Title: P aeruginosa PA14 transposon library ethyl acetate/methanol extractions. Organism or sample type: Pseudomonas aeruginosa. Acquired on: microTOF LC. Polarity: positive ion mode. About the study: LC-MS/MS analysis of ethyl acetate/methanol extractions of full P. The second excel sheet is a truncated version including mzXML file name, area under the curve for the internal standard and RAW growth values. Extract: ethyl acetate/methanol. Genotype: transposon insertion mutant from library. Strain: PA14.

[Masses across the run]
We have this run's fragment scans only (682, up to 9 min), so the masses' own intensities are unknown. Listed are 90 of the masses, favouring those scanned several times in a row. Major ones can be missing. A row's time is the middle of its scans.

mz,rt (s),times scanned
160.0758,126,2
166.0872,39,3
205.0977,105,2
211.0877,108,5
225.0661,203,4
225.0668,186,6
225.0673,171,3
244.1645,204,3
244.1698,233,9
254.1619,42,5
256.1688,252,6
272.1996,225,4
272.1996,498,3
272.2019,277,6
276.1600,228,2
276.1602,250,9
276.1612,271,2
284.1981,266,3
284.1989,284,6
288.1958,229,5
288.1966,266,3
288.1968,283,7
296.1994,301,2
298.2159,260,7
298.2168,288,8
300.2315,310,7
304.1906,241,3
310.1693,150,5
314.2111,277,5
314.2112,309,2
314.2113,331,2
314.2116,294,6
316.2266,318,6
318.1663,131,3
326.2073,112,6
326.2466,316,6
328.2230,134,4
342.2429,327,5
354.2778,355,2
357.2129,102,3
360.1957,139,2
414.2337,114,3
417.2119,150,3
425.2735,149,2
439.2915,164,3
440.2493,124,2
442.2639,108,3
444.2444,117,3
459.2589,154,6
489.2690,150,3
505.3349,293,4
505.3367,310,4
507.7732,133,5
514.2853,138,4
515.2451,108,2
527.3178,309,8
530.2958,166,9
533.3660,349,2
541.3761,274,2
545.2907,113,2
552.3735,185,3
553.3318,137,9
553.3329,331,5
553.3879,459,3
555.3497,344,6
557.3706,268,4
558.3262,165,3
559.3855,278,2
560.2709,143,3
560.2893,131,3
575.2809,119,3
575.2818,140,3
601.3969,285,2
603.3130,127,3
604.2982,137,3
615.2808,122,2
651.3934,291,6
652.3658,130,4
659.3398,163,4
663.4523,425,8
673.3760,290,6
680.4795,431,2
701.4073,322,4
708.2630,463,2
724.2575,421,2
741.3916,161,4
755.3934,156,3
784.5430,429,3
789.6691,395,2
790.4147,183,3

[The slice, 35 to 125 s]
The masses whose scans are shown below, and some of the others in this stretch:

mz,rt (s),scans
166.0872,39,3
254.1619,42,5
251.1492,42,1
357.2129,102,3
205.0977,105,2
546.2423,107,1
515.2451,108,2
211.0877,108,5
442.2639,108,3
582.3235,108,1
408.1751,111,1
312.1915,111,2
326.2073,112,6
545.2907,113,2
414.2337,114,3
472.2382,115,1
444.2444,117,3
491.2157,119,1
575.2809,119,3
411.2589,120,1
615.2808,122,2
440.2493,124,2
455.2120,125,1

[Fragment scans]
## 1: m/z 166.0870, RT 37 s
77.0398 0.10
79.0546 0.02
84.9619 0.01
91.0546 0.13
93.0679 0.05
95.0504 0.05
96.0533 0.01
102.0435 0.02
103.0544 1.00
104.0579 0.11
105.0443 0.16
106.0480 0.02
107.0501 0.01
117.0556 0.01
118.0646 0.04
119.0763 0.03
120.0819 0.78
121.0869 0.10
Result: Mass differences fit CH2O2 to 120.0819, C2H5NO2 to 91.0546. Assigned ions: 120.0819 C8H10N+, 103.0544 C8H7+, 95.0504 C6H7O+, 91.0546 C7H7+, 77.0398 C6H5+. Tentatively Phenylalanine, NC(Cc1ccccc1)C(=O)O or a related isomer (C9H11NO2, [M+H]+).
Possible structures for C9H11NO2 [M+H]+ (probability): Phenylalanine, NC(Cc1ccccc1)C(=O)O, p=35%; other, p=65%

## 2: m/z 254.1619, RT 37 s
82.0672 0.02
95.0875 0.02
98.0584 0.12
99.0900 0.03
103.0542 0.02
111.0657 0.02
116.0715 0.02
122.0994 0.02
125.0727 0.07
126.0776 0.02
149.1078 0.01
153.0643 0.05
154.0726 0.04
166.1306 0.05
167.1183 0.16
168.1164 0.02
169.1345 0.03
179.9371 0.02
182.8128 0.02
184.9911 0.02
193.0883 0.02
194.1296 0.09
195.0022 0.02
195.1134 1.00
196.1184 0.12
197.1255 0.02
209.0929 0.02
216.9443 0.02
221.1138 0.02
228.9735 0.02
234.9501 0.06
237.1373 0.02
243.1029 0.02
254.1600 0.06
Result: Peaks explained: 195.1134 C10H15N2O2+, 194.1296 C10H16N3O+, 167.1183 C9H15N2O+, 154.0726 C5H8N5O+, 125.0727 C6H9N2O+. Tentatively Verpacamide A, NC(N)=NCCCC1NC(=O)C2CCCN2C1=O or a related isomer (C11H19N5O2, [M+H]+). Class: Carboxylic acids and derivatives.

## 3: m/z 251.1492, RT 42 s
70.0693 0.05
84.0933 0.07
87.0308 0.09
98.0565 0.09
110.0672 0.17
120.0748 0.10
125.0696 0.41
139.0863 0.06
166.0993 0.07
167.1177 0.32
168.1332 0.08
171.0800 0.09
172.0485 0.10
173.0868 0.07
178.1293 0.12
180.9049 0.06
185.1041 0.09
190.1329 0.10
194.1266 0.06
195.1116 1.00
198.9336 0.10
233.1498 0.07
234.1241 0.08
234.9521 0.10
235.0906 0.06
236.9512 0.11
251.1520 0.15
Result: Ion C12H19N4O2+, likely [M+H]+ of C12H18N4O2; structure open. Class: Carboxylic acids and derivatives. This scan alone may not settle the call.
Possible structures for C12H18N4O2 [M+H]+ (probability): Cyclo(histidyl-leucyl), CC(C)CC1NC(=O)C(Cc2cnc[nH]2)NC1=O, p=30%; other, p=70%

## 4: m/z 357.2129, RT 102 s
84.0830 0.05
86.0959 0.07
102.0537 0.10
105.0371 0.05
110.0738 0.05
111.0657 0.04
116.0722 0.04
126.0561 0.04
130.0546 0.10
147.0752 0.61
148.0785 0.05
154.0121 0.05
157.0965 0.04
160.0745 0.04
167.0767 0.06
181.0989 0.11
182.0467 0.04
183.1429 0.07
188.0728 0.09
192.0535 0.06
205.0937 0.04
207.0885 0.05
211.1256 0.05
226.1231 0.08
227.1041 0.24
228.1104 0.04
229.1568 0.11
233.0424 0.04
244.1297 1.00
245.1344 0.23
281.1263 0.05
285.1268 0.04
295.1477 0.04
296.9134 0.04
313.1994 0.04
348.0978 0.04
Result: Ion C16H29N4O5+, likely [M+H]+ of C16H28N4O5; structure open. This scan alone may not settle the call.
Possible structures for C16H28N4O5 [M+H]+ (probability): Ile-Pro-Gln, CCC(C)C(N)C(=O)N1CCCC1C(=O)NC(CCC(N)=O)C(=O)O, p=9%; Leu-Pro-Gln, CC(C)CC(N)C(=O)N1CCCC1C(=O)NC(CCC(N)=O)C(=O)O, p=6%; other, p=85%

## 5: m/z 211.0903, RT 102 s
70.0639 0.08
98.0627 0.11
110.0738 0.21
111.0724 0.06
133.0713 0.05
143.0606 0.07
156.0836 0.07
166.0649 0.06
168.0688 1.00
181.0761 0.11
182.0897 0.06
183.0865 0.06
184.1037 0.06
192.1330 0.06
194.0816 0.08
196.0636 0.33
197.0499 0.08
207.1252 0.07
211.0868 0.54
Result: Ion C13H11N2O+, likely [M+H]+ of C13H10N2O; structure open.

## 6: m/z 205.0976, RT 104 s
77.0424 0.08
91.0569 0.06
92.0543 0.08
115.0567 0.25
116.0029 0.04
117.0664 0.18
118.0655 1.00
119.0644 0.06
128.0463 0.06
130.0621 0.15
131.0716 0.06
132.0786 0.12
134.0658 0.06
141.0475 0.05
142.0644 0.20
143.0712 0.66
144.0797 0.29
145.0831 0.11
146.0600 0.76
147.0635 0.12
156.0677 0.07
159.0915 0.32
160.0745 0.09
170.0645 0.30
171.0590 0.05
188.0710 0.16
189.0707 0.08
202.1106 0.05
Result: Mass differences fit NH3 to 188.0710, CH2O2 to 159.0915. [M+H]+ of C11H12N2O2, probably Tryptophan, NC(Cc1c[nH]c2ccccc12)C(=O)O.
Possible structures for C11H12N2O2 [M+H]+ (probability): Tryptophan, NC(Cc1c[nH]c2ccccc12)C(=O)O, p=70%; other, p=30%

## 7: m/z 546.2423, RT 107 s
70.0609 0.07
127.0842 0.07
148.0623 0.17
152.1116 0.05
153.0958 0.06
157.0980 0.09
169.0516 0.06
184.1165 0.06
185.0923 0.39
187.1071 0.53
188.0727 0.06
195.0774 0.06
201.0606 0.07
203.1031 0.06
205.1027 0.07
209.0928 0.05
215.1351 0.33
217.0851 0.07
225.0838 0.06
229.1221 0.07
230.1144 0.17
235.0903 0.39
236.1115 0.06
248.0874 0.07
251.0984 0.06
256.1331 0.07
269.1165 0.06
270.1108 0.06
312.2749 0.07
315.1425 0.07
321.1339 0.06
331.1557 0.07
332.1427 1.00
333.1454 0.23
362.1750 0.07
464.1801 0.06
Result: Ion C22H36N5O11+, likely [M+H]+ of C22H35N5O11; structure open. Class: Polypeptides. This scan alone may not settle the call.
Possible structures for C22H35N5O11 [M+H]+ (probability): CC(C)C(NC(=O)C(N)CC(=O)O)C(=O)N1CCCC1C(=O)NC(CO)C(=O)NC(CCC(=O)O)C(=O)O (in silico), p=19%; other, p=81%

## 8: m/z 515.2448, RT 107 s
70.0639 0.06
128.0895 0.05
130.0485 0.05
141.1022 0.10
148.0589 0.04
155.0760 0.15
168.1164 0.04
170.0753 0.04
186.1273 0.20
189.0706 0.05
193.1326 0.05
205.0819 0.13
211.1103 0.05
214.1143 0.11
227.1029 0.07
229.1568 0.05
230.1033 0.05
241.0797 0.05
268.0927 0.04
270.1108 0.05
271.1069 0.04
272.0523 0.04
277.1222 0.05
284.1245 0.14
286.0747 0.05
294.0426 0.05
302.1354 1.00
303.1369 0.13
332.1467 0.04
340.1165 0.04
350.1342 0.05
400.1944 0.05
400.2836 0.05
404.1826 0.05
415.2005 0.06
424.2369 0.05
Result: Ion C21H35N6O9+, likely [M+H]+ of C21H34N6O9; structure open. Class: Carboxylic acids and derivatives. This scan alone may not settle the call.
Possible structures for C21H34N6O9 [M+H]+ (probability): CC(C)C(NC(=O)C(N)CC(N)=O)C(=O)N1CCCC1C(=O)NCC(=O)NC(CCC(=O)O)C(=O)O (in silico), p=19%; other, p=81%

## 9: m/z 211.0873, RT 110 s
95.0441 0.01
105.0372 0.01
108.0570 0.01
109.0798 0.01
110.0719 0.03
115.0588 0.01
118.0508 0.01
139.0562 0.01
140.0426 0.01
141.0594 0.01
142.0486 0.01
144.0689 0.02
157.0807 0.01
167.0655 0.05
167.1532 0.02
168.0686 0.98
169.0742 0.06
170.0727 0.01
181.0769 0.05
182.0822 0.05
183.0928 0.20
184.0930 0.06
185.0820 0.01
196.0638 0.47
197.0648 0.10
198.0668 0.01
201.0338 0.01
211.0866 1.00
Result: Mass differences fit CO to 183.0928. [M+H]+ of C13H10N2O, probably Pyocyanin, C[n+]1c2ccccc2nc2c([O-])cccc21. Class: Diazanaphthalenes.
Possible structures for C13H10N2O [M+H]+ (probability): Pyocyanin, C[n+]1c2ccccc2nc2c([O-])cccc21, p=89%; other, p=11%

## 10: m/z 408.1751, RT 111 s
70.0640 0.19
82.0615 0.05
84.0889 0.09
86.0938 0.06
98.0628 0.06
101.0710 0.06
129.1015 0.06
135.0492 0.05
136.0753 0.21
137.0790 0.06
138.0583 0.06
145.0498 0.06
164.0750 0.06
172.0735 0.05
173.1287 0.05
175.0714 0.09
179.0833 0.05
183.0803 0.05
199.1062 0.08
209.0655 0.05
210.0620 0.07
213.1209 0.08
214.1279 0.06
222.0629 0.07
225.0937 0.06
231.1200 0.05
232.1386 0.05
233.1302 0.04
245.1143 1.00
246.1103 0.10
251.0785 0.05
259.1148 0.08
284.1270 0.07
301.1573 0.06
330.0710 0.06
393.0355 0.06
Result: Best ion formula, uncertain: C19H26N3O7+.
Possible structures for C19H25N3O7 [M+H]+ (probability): Tyr-Pro-Glu, NC(Cc1ccc(O)cc1)C(=O)N1CCCC1C(=O)NC(CCC(=O)O)C(=O)O, p=22%; COC(=O)CC(NC(=O)C1CCCN1C(=O)C(N)Cc1ccc(O)cc1)C(=O)O (in silico), p=3%; other, p=75%

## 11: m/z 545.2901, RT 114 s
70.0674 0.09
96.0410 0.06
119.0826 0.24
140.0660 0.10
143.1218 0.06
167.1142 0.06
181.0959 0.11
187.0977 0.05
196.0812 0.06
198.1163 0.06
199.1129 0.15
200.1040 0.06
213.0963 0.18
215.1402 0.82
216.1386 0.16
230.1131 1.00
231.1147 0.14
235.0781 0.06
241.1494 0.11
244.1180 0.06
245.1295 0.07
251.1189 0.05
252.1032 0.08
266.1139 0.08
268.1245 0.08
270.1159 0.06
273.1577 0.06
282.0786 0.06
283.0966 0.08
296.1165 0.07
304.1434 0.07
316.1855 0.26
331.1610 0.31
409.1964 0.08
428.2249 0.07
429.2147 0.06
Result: Ion C23H41N6O9+, likely [M+H]+ of C23H40N6O9; structure open. This scan alone may not settle the call.
Possible structures for C23H40N6O9 [M+H]+ (probability): CC(C)C(NC(=O)C1CCCN1C(=O)C(NC(=O)C(CCC(N)=O)NC(=O)C(N)C(C)O)C(C)O)C(=O)O (in silico), p=14%; other, p=86%

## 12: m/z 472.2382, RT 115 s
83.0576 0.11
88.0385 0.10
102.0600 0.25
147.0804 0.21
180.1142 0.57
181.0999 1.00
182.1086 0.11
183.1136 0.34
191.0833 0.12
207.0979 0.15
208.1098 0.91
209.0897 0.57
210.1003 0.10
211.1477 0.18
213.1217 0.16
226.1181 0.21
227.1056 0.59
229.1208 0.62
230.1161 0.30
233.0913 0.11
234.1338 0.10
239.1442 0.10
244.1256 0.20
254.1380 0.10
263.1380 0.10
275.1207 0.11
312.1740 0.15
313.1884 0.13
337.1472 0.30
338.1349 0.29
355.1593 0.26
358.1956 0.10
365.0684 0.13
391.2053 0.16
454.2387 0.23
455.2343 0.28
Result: Ion C20H34N5O8+, likely [M+H]+ of C20H33N5O8; structure open. This scan alone may not settle the call.

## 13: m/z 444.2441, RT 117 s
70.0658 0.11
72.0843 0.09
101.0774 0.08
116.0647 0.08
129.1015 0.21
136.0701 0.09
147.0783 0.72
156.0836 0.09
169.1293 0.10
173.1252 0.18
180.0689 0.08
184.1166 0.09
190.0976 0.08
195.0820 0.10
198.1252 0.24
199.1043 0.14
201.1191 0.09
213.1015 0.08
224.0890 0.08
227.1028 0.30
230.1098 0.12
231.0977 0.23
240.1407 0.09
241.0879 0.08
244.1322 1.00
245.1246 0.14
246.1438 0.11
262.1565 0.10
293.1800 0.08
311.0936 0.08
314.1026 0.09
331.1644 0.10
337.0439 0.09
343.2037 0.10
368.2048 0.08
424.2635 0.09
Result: Ion C19H34N5O7+, likely [M+H]+ of C19H33N5O7; structure open. This scan alone may not settle the call.

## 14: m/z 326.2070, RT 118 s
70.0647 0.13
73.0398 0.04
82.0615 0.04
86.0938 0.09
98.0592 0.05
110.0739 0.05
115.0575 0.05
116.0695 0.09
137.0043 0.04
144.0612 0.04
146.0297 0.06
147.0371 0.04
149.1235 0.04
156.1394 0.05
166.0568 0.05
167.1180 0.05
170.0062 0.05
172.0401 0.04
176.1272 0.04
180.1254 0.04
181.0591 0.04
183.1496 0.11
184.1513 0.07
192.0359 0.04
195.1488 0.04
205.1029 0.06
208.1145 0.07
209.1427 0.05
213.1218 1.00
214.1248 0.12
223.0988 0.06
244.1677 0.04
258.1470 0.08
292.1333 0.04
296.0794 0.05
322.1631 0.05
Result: Ion C16H28N3O4+, likely [M+H]+ of C16H27N3O4; structure open.
Possible structures for C16H27N3O4 [M+H]+ (probability): Ile-Pro-Pro, CCC(C)C(N)C(=O)N1CCCC1C(=O)N1CCCC1C(=O)O, p=35%; Leu-Pro-Pro, CC(C)CC(N)C(=O)N1CCCC1C(=O)N1CCCC1C(=O)O, p=34%; other, p=31%

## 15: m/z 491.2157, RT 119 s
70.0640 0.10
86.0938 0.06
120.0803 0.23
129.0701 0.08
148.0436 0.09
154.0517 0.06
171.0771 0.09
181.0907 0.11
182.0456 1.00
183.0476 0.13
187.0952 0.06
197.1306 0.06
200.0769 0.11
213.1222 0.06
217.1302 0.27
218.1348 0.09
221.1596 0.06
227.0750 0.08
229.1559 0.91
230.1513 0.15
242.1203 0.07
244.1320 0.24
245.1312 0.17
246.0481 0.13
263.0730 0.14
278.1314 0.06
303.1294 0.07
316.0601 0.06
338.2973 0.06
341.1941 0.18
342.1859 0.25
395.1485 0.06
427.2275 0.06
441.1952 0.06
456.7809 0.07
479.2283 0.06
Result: Ion C20H35N4O8S+, likely [M+H]+ of C20H34N4O8S; structure open. Class: Polypeptides. This scan alone may not settle the call.

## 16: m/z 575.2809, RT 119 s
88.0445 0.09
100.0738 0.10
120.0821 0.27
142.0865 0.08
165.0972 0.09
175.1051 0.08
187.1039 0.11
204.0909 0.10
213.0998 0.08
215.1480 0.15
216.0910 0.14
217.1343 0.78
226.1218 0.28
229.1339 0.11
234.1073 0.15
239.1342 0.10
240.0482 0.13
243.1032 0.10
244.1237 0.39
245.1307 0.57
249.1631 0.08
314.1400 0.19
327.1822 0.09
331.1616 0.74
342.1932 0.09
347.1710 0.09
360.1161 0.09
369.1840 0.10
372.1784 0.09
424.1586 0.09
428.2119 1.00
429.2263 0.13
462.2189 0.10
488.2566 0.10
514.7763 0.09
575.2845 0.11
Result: Tentatively NC(=O)CCC(NC(=O)C1CCCN1C(=O)C1CCCN1C(=O)C(N)Cc1ccccc1)C(=O)NC(CO)C(=O)O or a related isomer (C27H38N6O8, [M+H]+). Class: Polypeptides. This scan alone may not settle the call.

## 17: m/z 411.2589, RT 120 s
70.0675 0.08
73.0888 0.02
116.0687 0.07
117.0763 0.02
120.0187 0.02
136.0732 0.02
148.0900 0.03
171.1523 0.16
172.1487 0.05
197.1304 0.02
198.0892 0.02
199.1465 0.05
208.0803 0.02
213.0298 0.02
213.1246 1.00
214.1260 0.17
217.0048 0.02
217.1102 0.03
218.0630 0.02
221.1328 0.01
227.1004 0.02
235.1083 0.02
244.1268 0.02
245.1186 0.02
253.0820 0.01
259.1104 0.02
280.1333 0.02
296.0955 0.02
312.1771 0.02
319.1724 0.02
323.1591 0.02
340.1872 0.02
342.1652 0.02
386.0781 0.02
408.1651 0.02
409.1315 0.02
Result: Tentatively CC(C)C(N)C(=O)NC(C(=O)N1CCCC1C(=O)N1CCCC1C(=O)O)C(C)C or a related isomer (C20H34N4O5, [M+H]+). Class: Polypeptides. This scan alone may not settle the call.

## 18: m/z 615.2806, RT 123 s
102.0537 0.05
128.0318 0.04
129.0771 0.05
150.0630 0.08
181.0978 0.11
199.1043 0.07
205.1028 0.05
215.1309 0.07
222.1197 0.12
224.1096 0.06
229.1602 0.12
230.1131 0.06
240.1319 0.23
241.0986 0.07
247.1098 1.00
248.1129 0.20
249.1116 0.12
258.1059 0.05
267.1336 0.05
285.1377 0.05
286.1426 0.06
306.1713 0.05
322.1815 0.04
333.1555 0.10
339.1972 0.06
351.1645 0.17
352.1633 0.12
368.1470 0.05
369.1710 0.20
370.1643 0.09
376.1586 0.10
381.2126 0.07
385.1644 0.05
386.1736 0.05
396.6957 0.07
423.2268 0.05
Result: Ion C26H43N6O9S+, likely [M+H]+ of C26H42N6O9S; structure open. Class: Polypeptides. This scan alone may not settle the call.
Possible structures for C26H42N6O9S [M+H]+ (probability): CSCCC(NC(=O)C1CCCN1C(=O)C(CCC(=O)O)NC(=O)C(CCCCN)NC(=O)C1CCC(=O)N1)C(=O)O (in silico), p=19%; other, p=81%

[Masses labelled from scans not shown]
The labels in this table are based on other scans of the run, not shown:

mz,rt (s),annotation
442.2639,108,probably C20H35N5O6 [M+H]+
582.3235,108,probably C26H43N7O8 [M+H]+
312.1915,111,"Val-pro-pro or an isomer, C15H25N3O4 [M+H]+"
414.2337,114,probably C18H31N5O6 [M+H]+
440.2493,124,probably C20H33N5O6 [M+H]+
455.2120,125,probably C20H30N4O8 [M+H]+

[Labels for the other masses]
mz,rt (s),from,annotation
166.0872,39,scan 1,"tentatively Phenylalanine or an isomer, C9H11NO2 [M+H]+"
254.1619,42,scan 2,"tentatively Verpacamide A or an isomer, C11H19N5O2 [M+H]+"
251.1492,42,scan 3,probably C12H18N4O2 [M+H]+
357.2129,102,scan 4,probably C16H28N4O5 [M+H]+
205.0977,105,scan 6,"likely Tryptophan, C11H12N2O2 [M+H]+"
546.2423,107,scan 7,probably C22H35N5O11 [M+H]+
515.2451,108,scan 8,probably C21H34N6O9 [M+H]+
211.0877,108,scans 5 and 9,"likely Pyocyanin, C13H10N2O [M+H]+"
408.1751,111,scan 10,tentatively C19H26N3O7+
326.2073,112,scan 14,probably C16H27N3O4 [M+H]+
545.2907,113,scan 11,probably C23H40N6O9 [M+H]+
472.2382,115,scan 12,probably C20H33N5O8 [M+H]+
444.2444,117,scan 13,probably C19H33N5O7 [M+H]+
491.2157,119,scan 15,probably C20H34N4O8S [M+H]+
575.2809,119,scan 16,"tentatively NC(=O)CCC(NC(=O)C1CCCN1C(=O)C1CCCN1C(=O)C(N)Cc1ccccc1)C(=O)NC(CO)C(=O)O or an isomer, C27H38N6O8 [M+H]+"
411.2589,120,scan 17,"tentatively CC(C)C(N)C(=O)NC(C(=O)N1CCCC1C(=O)N1CCCC1C(=O)O)C(C)C or an isomer, C20H34N4O5 [M+H]+"
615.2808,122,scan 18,probably C26H42N6O9S [M+H]+